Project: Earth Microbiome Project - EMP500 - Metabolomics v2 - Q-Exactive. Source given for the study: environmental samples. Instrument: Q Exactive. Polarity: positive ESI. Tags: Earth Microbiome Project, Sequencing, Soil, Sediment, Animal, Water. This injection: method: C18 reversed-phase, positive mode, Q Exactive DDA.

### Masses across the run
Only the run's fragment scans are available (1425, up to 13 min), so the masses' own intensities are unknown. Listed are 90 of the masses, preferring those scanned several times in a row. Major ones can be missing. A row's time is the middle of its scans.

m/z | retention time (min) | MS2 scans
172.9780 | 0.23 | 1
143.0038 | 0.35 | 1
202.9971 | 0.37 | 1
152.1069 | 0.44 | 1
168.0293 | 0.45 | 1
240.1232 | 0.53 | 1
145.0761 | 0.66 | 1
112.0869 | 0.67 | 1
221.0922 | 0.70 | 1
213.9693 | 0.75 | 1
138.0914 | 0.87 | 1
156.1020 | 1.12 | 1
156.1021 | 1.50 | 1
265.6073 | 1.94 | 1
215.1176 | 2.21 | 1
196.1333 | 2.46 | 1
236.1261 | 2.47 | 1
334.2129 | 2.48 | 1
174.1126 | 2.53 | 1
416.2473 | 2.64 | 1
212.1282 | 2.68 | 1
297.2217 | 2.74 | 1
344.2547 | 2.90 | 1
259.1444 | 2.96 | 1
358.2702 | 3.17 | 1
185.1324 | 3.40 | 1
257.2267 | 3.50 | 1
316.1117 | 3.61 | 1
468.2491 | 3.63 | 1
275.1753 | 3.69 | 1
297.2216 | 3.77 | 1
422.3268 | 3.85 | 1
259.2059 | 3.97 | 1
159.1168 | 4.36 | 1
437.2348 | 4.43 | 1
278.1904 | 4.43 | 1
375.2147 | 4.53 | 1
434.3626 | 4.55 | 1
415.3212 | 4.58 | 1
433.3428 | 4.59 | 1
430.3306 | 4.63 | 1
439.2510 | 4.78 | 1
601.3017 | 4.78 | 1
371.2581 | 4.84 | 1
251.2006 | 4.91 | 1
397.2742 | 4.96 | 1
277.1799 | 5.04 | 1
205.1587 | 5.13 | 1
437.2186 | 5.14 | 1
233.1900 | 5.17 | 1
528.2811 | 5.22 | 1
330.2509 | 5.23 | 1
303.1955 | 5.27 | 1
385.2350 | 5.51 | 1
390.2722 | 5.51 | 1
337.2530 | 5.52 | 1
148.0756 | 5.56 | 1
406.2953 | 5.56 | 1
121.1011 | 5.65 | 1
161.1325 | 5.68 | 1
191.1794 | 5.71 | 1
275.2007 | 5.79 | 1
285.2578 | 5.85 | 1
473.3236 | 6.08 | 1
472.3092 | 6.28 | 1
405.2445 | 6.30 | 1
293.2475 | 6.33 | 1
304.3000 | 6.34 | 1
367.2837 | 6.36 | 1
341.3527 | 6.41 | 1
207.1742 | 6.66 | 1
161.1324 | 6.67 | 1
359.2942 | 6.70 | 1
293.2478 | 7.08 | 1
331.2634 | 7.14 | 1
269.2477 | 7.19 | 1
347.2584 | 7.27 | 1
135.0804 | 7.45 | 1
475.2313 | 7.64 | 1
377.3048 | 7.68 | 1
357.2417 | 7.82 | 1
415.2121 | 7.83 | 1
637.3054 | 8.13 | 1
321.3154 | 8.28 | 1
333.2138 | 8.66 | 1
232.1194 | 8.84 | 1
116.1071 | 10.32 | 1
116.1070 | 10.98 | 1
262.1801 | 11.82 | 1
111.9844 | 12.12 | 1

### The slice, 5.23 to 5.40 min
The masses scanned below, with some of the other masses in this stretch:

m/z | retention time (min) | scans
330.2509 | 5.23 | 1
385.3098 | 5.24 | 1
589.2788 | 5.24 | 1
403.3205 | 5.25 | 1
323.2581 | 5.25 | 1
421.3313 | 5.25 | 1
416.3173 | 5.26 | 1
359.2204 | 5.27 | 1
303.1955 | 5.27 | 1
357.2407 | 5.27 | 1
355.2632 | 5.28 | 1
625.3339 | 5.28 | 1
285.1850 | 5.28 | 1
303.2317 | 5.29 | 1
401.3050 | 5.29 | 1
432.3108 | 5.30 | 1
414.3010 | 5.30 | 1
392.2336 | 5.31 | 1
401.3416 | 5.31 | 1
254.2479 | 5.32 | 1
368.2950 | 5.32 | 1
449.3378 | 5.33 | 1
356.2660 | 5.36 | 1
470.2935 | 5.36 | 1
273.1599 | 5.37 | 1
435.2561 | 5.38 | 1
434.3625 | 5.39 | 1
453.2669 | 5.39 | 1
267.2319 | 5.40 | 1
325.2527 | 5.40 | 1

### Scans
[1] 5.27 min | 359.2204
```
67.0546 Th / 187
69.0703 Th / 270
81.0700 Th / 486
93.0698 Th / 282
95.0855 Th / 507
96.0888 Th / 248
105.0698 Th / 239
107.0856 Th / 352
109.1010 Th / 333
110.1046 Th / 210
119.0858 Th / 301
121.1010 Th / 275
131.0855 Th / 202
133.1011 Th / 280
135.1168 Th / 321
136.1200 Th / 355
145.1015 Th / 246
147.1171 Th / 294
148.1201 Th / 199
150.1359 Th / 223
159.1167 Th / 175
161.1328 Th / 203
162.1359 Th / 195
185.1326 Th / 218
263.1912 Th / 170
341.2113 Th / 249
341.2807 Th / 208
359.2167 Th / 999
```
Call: Likely formula C20H32O4 ([M+Na]+, ion C20H32NaO4+). (p = 0.78).
Peak formulas, by exact mass: 359.2167 = C20H32NaO4+ (precursor) | 185.1326 = C14H17+ | 161.1328 = C12H17+ | 159.1167 = C12H15+ | 131.0855 = C10H11+ | 119.0858 = C9H11+ | 109.1010 = C8H13+ | 107.0856 = C8H11+ | 105.0698 = C8H9+ | 95.0855 = C7H11+ | 93.0698 = C7H9+ | 81.0700 = C6H9+ | 69.0703 = C5H9+ | 67.0546 = C5H7+

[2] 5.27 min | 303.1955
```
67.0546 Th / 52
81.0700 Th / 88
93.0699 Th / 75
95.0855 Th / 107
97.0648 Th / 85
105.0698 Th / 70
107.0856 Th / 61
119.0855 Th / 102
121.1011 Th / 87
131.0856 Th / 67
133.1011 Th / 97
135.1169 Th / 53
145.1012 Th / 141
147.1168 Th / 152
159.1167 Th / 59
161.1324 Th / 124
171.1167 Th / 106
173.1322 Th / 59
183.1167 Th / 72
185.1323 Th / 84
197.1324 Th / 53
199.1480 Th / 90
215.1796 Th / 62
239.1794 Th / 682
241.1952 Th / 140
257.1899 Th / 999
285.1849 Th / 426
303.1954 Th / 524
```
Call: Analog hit: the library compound | C=C1CCC2C(C)(C(=O)O)CCCC2(C)C1CCC(=CCO)CO | [M+H-H2O]+ | delta -16.0313 | -CH4. Ion formula C19H27O3+. The formula is firmer than the structure.
Peak formulas, by exact mass: 303.1954 = C19H27O3+ (precursor) | 285.1849 = C19H25O2+ | 257.1899 = C18H25O+ | 239.1794 = C18H23+ | 215.1796 = C16H23+ | 199.1480 = C15H19+ | 197.1324 = C15H17+ | 185.1323 = C14H17+ | 183.1167 = C14H15+ | 173.1322 = C13H17+ | 171.1167 = C13H15+ | 161.1324 = C12H17+ | 159.1167 = C12H15+ | 131.0856 = C10H11+ | 119.0855 = C9H11+ | 107.0856 = C8H11+ | 105.0698 = C8H9+ | 97.0648 = C6H9O+ | 95.0855 = C7H11+ | 93.0699 = C7H9+ | 81.0700 = C6H9+

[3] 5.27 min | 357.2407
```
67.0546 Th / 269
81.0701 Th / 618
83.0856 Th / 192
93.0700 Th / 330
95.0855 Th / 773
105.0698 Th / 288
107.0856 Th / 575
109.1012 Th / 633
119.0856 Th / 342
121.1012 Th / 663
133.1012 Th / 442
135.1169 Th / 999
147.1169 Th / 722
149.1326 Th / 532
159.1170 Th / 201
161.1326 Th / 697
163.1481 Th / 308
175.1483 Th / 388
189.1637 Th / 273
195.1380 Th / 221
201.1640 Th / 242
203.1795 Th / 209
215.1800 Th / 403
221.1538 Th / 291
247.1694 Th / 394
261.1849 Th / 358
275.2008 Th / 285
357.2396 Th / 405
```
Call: Tentative formulas, best first: C21H34NaO3+ 0.11. Small ions: 163.1481 C12H19+, 161.1326 C12H17+, 159.1170 C12H15+, 149.1326 C11H17+, 119.0856 C9H11+, 109.1012 C8H13+, 107.0856 C8H11+, 105.0698 C8H9+, 95.0855 C7H11+, 93.0700 C7H9+, 83.0856 C6H11+, 81.0701 C6H9+, 67.0546 C5H7+.

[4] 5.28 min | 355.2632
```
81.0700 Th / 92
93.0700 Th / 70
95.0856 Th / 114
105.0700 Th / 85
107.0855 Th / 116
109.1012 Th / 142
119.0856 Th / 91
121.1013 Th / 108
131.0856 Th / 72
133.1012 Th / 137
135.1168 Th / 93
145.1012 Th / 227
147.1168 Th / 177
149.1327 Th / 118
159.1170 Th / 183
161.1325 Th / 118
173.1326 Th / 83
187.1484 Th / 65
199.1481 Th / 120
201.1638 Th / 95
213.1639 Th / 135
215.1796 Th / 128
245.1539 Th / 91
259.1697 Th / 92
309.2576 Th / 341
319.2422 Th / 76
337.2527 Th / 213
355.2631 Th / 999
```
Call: Ion formula C24H35O2+; adduct and structure open. (p = 1.00). Likely class: Steroids and steroid derivatives.
Peak formulas, by exact mass: 355.2631 = C24H35O2+ (precursor) | 337.2527 = C24H33O+ | 319.2422 = C24H31+ | 309.2576 = C23H33+ | 259.1697 = C17H23O2+ | 245.1539 = C16H21O2+ | 215.1796 = C16H23+ | 213.1639 = C16H21+ | 201.1638 = C15H21+ | 199.1481 = C15H19+ | 187.1484 = C14H19+ | 173.1326 = C13H17+ | 161.1325 = C12H17+ | 159.1170 = C12H15+ | 149.1327 = C11H17+ | 131.0856 = C10H11+ | 119.0856 = C9H11+ | 109.1012 = C8H13+ | 107.0855 = C8H11+ | 105.0700 = C8H9+ | 95.0856 = C7H11+ | 93.0700 = C7H9+ | 81.0700 = C6H9+

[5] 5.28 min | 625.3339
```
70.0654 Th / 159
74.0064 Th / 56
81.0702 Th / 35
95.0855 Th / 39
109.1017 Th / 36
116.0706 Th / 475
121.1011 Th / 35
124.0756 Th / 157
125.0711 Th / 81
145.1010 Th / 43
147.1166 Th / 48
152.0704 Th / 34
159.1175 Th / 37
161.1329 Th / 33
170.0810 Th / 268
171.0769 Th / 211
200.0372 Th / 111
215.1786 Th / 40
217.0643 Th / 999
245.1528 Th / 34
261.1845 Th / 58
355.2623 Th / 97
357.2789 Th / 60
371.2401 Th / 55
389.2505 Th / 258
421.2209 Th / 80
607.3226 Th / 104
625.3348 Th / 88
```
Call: Tentative formulas, best first: C31H49N2O11+ 0.86. Assuming C31H49N2O11+: fragments: 607.3226 C31H47N2O10+, 421.2209 C23H33O7+, 371.2401 C15H35N2O8+, 357.2789 C24H37O2+, 355.2623 C24H35O2+, 261.1845 C17H25O2+, 217.0643 C16H9O+, 171.0769 C7H11N2O3+, 170.0810 C8H12NO3+, 125.0711 C6H9N2O+, 124.0756 C7H10NO+, 116.0706 C5H10NO2+, 70.0654 C4H8N+. Losses from the precursor: H2O to 607.3226.

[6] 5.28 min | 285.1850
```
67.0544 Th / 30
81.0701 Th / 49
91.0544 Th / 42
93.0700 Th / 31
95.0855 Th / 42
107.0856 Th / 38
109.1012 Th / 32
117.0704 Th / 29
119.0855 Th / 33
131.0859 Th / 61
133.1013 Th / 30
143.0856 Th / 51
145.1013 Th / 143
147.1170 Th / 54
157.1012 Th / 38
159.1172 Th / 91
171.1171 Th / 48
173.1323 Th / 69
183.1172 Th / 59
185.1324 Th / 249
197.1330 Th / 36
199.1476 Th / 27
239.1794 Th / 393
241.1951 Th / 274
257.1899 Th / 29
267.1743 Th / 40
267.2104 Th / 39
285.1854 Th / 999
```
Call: Ion formula C19H25O2+; adduct and structure open. (p = 0.99).
Peak formulas, by exact mass: 285.1854 = C19H25O2+ (precursor) | 267.1743 = C19H23O+ | 257.1899 = C18H25O+ | 241.1951 = C18H25+ | 239.1794 = C18H23+ | 199.1476 = C15H19+ | 197.1330 = C15H17+ | 185.1324 = C14H17+ | 183.1172 = C14H15+ | 173.1323 = C13H17+ | 171.1171 = C13H15+ | 159.1172 = C12H15+ | 157.1012 = C12H13+ | 143.0856 = C11H11+ | 131.0859 = C10H11+ | 119.0855 = C9H11+ | 117.0704 = C9H9+ | 109.1012 = C8H13+ | 107.0856 = C8H11+ | 95.0855 = C7H11+ | 93.0700 = C7H9+ | 91.0544 = C7H7+ | 81.0701 = C6H9+ | 67.0544 = C5H7+

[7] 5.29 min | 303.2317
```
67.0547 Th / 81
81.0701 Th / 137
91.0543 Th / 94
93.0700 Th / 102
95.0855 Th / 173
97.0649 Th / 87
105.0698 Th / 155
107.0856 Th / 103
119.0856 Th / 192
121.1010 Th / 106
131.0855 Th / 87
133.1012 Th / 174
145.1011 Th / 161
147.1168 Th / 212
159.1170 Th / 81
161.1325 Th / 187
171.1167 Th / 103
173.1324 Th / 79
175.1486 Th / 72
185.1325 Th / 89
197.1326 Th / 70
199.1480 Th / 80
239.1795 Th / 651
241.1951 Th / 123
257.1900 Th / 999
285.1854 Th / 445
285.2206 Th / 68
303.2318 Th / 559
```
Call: Ion formula C20H31O2+; adduct and structure open. (p = 1.00).
Peak formulas, by exact mass: 303.2318 = C20H31O2+ (precursor) | 285.2206 = C20H29O+ | 257.1900 = C18H25O+ | 241.1951 = C18H25+ | 239.1795 = C18H23+ | 199.1480 = C15H19+ | 185.1325 = C14H17+ | 175.1486 = C13H19+ | 173.1324 = C13H17+ | 171.1167 = C13H15+ | 161.1325 = C12H17+ | 159.1170 = C12H15+ | 131.0855 = C10H11+ | 119.0856 = C9H11+ | 107.0856 = C8H11+ | 105.0698 = C8H9+ | 97.0649 = C6H9O+ | 95.0855 = C7H11+ | 93.0700 = C7H9+ | 91.0543 = C7H7+ | 81.0701 = C6H9+ | 67.0547 = C5H7+

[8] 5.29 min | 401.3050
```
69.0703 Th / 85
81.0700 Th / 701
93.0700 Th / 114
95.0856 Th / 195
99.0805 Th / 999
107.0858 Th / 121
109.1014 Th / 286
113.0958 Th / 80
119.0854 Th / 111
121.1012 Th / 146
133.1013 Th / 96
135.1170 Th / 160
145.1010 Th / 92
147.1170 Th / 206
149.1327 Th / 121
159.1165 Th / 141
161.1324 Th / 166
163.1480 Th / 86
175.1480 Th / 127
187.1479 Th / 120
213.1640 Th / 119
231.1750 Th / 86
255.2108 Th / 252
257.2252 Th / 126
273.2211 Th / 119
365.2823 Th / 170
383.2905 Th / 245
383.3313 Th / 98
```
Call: Ion formula C26H41O3+; adduct and structure open. (p = 1.00).
Peak formulas, by exact mass: 273.2211 = C19H29O+ | 255.2108 = C19H27+ | 231.1750 = C16H23O+ | 213.1640 = C16H21+ | 187.1479 = C14H19+ | 175.1480 = C13H19+ | 163.1480 = C12H19+ | 161.1324 = C12H17+ | 159.1165 = C12H15+ | 149.1327 = C11H17+ | 119.0854 = C9H11+ | 113.0958 = C7H13O+ | 109.1014 = C8H13+ | 107.0858 = C8H11+ | 99.0805 = C6H11O+ | 95.0856 = C7H11+ | 93.0700 = C7H9+ | 81.0700 = C6H9+ | 69.0703 = C5H9+

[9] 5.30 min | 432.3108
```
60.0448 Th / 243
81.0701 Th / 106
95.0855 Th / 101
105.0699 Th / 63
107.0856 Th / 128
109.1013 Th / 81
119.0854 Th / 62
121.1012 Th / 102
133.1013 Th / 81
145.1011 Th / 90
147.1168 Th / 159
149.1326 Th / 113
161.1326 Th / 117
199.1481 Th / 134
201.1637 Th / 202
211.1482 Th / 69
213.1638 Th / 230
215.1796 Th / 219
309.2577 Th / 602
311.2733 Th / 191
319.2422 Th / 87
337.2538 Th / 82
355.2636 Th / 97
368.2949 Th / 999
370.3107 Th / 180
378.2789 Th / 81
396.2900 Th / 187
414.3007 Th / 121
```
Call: Ion formula C26H42NO4+; adduct and structure open. (p = 0.99). Likely class: Steroids and steroid derivatives.
Peak formulas, by exact mass: 414.3007 = C26H40NO3+ | 396.2900 = C26H38NO2+ | 378.2789 = C26H36NO+ | 370.3107 = C25H40NO+ | 368.2949 = C25H38NO+ | 355.2636 = C24H35O2+ | 319.2422 = C24H31+ | 311.2733 = C23H35+ | 309.2577 = C23H33+ | 215.1796 = C16H23+ | 213.1638 = C16H21+ | 211.1482 = C16H19+ | 201.1637 = C15H21+ | 199.1481 = C15H19+ | 161.1326 = C12H17+ | 149.1326 = C11H17+ | 119.0854 = C9H11+ | 109.1013 = C8H13+ | 107.0856 = C8H11+ | 105.0699 = C8H9+ | 95.0855 = C7H11+ | 81.0701 = C6H9+ | 60.0448 = C2H6NO+

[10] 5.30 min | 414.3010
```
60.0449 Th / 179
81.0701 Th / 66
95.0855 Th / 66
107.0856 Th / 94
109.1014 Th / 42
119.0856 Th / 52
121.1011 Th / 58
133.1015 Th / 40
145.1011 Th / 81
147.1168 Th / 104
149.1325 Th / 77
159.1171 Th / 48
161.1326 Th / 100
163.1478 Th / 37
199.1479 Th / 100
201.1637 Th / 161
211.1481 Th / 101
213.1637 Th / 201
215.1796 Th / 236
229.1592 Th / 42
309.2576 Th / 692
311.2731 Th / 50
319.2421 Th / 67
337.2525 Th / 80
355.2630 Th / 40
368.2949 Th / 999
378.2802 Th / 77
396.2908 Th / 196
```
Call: Ion formula C26H40NO3+; adduct and structure open. (p = 0.99). Likely class: Steroids and steroid derivatives.
Peak formulas, by exact mass: 396.2908 = C26H38NO2+ | 378.2802 = C26H36NO+ | 368.2949 = C25H38NO+ | 355.2630 = C24H35O2+ | 337.2525 = C24H33O+ | 319.2421 = C24H31+ | 311.2731 = C23H35+ | 309.2576 = C23H33+ | 229.1592 = C16H21O+ | 215.1796 = C16H23+ | 213.1637 = C16H21+ | 211.1481 = C16H19+ | 201.1637 = C15H21+ | 199.1479 = C15H19+ | 161.1326 = C12H17+ | 159.1171 = C12H15+ | 149.1325 = C11H17+ | 119.0856 = C9H11+ | 109.1014 = C8H13+ | 107.0856 = C8H11+ | 95.0855 = C7H11+ | 81.0701 = C6H9+ | 60.0449 = C2H6NO+

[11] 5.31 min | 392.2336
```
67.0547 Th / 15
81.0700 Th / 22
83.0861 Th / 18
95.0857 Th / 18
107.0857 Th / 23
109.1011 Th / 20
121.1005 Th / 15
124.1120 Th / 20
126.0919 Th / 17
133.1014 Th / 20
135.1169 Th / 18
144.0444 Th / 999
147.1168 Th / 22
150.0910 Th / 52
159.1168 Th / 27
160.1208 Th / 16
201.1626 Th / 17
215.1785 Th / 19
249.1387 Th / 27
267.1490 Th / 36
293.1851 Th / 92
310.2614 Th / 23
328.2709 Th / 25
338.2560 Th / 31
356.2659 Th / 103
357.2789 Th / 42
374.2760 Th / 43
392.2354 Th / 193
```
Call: Tentative composition C24H30N3O2+. (p = 0.53).
Peak formulas, by exact mass: 392.2354 = C24H30N3O2+ (precursor) | 150.0910 = C9H12NO+ | 144.0444 = C9H6NO+

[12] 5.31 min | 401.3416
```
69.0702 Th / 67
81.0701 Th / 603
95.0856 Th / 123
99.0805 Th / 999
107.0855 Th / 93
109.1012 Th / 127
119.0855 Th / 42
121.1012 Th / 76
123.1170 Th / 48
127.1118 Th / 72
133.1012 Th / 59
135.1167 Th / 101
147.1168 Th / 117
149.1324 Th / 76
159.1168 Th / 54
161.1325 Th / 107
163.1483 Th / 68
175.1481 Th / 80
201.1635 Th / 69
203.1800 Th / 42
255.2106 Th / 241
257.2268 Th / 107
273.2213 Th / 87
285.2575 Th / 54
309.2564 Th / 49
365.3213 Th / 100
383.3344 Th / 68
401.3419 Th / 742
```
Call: Ion formula C27H45O2+; adduct and structure open. (p = 1.00). Likely class: Steroids and steroid derivatives.
Peak formulas, by exact mass: 401.3419 = C27H45O2+ (precursor) | 365.3213 = C27H41+ | 285.2575 = C21H33+ | 273.2213 = C19H29O+ | 257.2268 = C19H29+ | 255.2106 = C19H27+ | 203.1800 = C15H23+ | 201.1635 = C15H21+ | 175.1481 = C13H19+ | 163.1483 = C12H19+ | 161.1325 = C12H17+ | 159.1168 = C12H15+ | 149.1324 = C11H17+ | 127.1118 = C8H15O+ | 123.1170 = C9H15+ | 119.0855 = C9H11+ | 109.1012 = C8H13+ | 107.0855 = C8H11+ | 99.0805 = C6H11O+ | 95.0856 = C7H11+ | 81.0701 = C6H9+ | 69.0702 = C5H9+

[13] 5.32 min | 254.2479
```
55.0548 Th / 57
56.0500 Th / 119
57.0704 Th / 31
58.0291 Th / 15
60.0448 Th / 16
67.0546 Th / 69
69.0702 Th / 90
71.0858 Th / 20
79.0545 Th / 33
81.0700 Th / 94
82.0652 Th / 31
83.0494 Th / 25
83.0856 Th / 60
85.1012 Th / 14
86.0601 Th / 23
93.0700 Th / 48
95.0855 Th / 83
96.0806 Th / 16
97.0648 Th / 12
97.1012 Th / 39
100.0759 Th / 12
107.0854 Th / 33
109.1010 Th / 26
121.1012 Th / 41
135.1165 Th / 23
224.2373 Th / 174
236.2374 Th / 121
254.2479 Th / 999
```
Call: Ion formula C16H32NO+; adduct and structure open. (p = 1.00).
Peak formulas, by exact mass: 254.2479 = C16H32NO+ (precursor) | 236.2374 = C16H30N+ | 224.2373 = C15H30N+ | 109.1010 = C8H13+ | 107.0854 = C8H11+ | 100.0759 = C5H10NO+ | 97.1012 = C7H13+ | 97.0648 = C6H9O+ | 96.0806 = C6H10N+ | 95.0855 = C7H11+ | 93.0700 = C7H9+ | 86.0601 = C4H8NO+ | 85.1012 = C6H13+ | 83.0856 = C6H11+ | 83.0494 = C5H7O+ | 82.0652 = C5H8N+ | 81.0700 = C6H9+ | 79.0545 = C6H7+ | 71.0858 = C5H11+ | 69.0702 = C5H9+ | 67.0546 = C5H7+ | 60.0448 = C2H6NO+ | 58.0291 = C2H4NO+ | 57.0704 = C4H9+ | 56.0500 = C3H6N+ | 55.0548 = C4H7+

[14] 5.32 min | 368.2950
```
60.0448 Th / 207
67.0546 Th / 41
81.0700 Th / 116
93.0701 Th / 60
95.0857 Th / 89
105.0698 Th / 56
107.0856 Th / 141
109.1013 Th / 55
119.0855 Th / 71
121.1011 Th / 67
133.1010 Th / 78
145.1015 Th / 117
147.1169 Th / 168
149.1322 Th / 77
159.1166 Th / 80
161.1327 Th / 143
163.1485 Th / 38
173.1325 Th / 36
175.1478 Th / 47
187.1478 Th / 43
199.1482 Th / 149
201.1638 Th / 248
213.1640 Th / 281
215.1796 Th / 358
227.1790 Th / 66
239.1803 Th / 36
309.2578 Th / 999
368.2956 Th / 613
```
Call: Tentative composition C25H38NO+. (p = 0.69).
Peak formulas, by exact mass: 368.2956 = C25H38NO+ (precursor) | 309.2578 = C23H33+ | 227.1790 = C17H23+ | 215.1796 = C16H23+ | 213.1640 = C16H21+ | 201.1638 = C15H21+ | 199.1482 = C15H19+ | 187.1478 = C14H19+ | 175.1478 = C13H19+ | 161.1327 = C12H17+ | 159.1166 = C12H15+ | 149.1322 = C11H17+ | 119.0855 = C9H11+ | 109.1013 = C8H13+ | 107.0856 = C8H11+ | 105.0698 = C8H9+ | 95.0857 = C7H11+ | 93.0701 = C7H9+ | 81.0700 = C6H9+ | 67.0546 = C5H7+ | 60.0448 = C2H6NO+

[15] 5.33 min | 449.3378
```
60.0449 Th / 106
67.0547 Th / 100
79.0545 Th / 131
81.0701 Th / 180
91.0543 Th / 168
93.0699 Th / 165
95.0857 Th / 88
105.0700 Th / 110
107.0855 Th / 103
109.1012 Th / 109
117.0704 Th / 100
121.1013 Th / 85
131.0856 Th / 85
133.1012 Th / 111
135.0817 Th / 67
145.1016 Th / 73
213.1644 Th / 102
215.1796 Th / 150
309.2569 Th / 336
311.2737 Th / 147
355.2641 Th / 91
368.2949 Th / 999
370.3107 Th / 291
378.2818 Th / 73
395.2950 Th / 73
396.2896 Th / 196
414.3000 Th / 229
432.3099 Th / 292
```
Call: Ion formula C26H45N2O4+; adduct and structure open. (p = 0.94).
Peak formulas, by exact mass: 432.3099 = C26H42NO4+ | 414.3000 = C26H40NO3+ | 396.2896 = C26H38NO2+ | 370.3107 = C25H40NO+ | 368.2949 = C25H38NO+ | 355.2641 = C24H35O2+ | 311.2737 = C23H35+ | 309.2569 = C23H33+ | 215.1796 = C16H23+ | 213.1644 = C16H21+ | 131.0856 = C10H11+ | 117.0704 = C9H9+ | 109.1012 = C8H13+ | 107.0855 = C8H11+ | 105.0700 = C8H9+ | 95.0857 = C7H11+ | 93.0699 = C7H9+ | 91.0543 = C7H7+ | 81.0701 = C6H9+ | 79.0545 = C6H7+ | 67.0547 = C5H7+ | 60.0449 = C2H6NO+

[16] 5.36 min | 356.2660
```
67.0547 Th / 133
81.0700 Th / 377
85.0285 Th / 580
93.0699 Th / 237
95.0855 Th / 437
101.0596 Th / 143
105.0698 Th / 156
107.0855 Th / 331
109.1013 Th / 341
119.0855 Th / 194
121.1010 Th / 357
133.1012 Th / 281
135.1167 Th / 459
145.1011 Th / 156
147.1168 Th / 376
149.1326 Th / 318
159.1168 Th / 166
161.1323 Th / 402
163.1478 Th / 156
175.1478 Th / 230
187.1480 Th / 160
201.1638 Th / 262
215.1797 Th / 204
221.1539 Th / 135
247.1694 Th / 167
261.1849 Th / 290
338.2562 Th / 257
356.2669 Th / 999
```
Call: Tentative composition C24H35O2+. The selected precursor is its M+1 isotope peak. (p = 0.85)

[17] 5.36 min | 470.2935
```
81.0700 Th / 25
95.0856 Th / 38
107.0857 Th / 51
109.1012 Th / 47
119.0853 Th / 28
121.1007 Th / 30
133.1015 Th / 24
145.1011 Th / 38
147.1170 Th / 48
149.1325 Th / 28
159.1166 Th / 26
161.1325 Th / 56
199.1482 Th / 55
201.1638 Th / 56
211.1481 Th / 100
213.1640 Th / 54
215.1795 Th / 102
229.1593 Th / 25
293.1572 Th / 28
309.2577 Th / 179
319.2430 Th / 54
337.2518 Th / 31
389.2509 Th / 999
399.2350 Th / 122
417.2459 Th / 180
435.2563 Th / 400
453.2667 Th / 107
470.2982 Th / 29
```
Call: Tentative composition C25H44NO5S+. (p = 0.73).
Peak formulas, by exact mass: 470.2982 = C25H44NO5S+ (precursor) | 453.2667 = C25H41O5S+ | 435.2563 = C25H39O4S+ | 417.2459 = C25H37O3S+ | 399.2350 = C25H35O2S+ | 389.2509 = C24H37O2S+ | 319.2430 = C24H31+ | 309.2577 = C23H33+ | 215.1795 = C16H23+ | 213.1640 = C16H21+ | 211.1481 = C16H19+ | 201.1638 = C15H21+ | 199.1482 = C15H19+ | 161.1325 = C12H17+ | 109.1012 = C8H13+ | 107.0857 = C8H11+

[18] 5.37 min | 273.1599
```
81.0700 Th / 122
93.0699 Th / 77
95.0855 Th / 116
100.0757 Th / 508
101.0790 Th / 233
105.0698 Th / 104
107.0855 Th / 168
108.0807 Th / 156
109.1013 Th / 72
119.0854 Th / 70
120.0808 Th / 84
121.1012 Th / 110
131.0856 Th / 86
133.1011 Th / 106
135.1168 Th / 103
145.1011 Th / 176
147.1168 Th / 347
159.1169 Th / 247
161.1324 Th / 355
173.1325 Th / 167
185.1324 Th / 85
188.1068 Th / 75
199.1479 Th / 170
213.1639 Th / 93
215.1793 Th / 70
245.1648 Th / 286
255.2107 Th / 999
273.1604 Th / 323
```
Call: Likely formula C16H20N2O2 ([M+H]+, ion C16H21N2O2+). This scan alone may not settle the call. (p = 0.73).
Peak formulas, by exact mass: 273.1604 = C16H21N2O2+ (precursor) | 245.1648 = C15H21N2O+ | 199.1479 = C15H19+ | 188.1068 = C12H14NO+ | 185.1324 = C14H17+ | 173.1325 = C13H17+ | 161.1324 = C12H17+ | 159.1169 = C12H15+ | 131.0856 = C10H11+ | 120.0808 = C8H10N+ | 119.0854 = C9H11+ | 109.1013 = C8H13+ | 108.0807 = C7H10N+ | 107.0855 = C8H11+ | 105.0698 = C8H9+ | 100.0757 = C5H10NO+ | 95.0855 = C7H11+ | 93.0699 = C7H9+ | 81.0700 = C6H9+

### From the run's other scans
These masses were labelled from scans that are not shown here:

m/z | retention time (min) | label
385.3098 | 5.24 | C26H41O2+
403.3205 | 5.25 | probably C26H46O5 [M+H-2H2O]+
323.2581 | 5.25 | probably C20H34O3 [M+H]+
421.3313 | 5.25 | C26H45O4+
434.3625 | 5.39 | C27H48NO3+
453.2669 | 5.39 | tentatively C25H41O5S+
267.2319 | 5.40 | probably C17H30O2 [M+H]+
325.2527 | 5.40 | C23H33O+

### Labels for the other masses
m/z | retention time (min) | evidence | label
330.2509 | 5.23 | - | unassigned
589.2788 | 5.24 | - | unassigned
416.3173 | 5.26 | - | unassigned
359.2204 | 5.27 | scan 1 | probably C20H32O4 [M+Na]+
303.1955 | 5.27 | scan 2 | C19H27O3+
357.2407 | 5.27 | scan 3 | unassigned
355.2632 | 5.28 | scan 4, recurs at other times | C24H35O2+ (perhaps background, or a peak's tail)
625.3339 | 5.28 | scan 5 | unassigned
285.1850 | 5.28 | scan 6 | C19H25O2+
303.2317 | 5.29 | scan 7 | C20H31O2+
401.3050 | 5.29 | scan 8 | C26H41O3+
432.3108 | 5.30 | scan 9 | C26H42NO4+
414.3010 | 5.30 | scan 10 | C26H40NO3+
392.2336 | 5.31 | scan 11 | tentatively C24H30N3O2+
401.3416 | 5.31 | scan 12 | C27H45O2+
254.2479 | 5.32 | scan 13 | C16H32NO+
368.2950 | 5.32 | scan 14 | tentatively C25H38NO+
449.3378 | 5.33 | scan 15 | C26H45N2O4+
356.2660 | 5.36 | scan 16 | perhaps an isotope peak of C24H35O2+
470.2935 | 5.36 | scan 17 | tentatively C25H44NO5S+
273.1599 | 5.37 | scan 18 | probably C16H20N2O2 [M+H]+
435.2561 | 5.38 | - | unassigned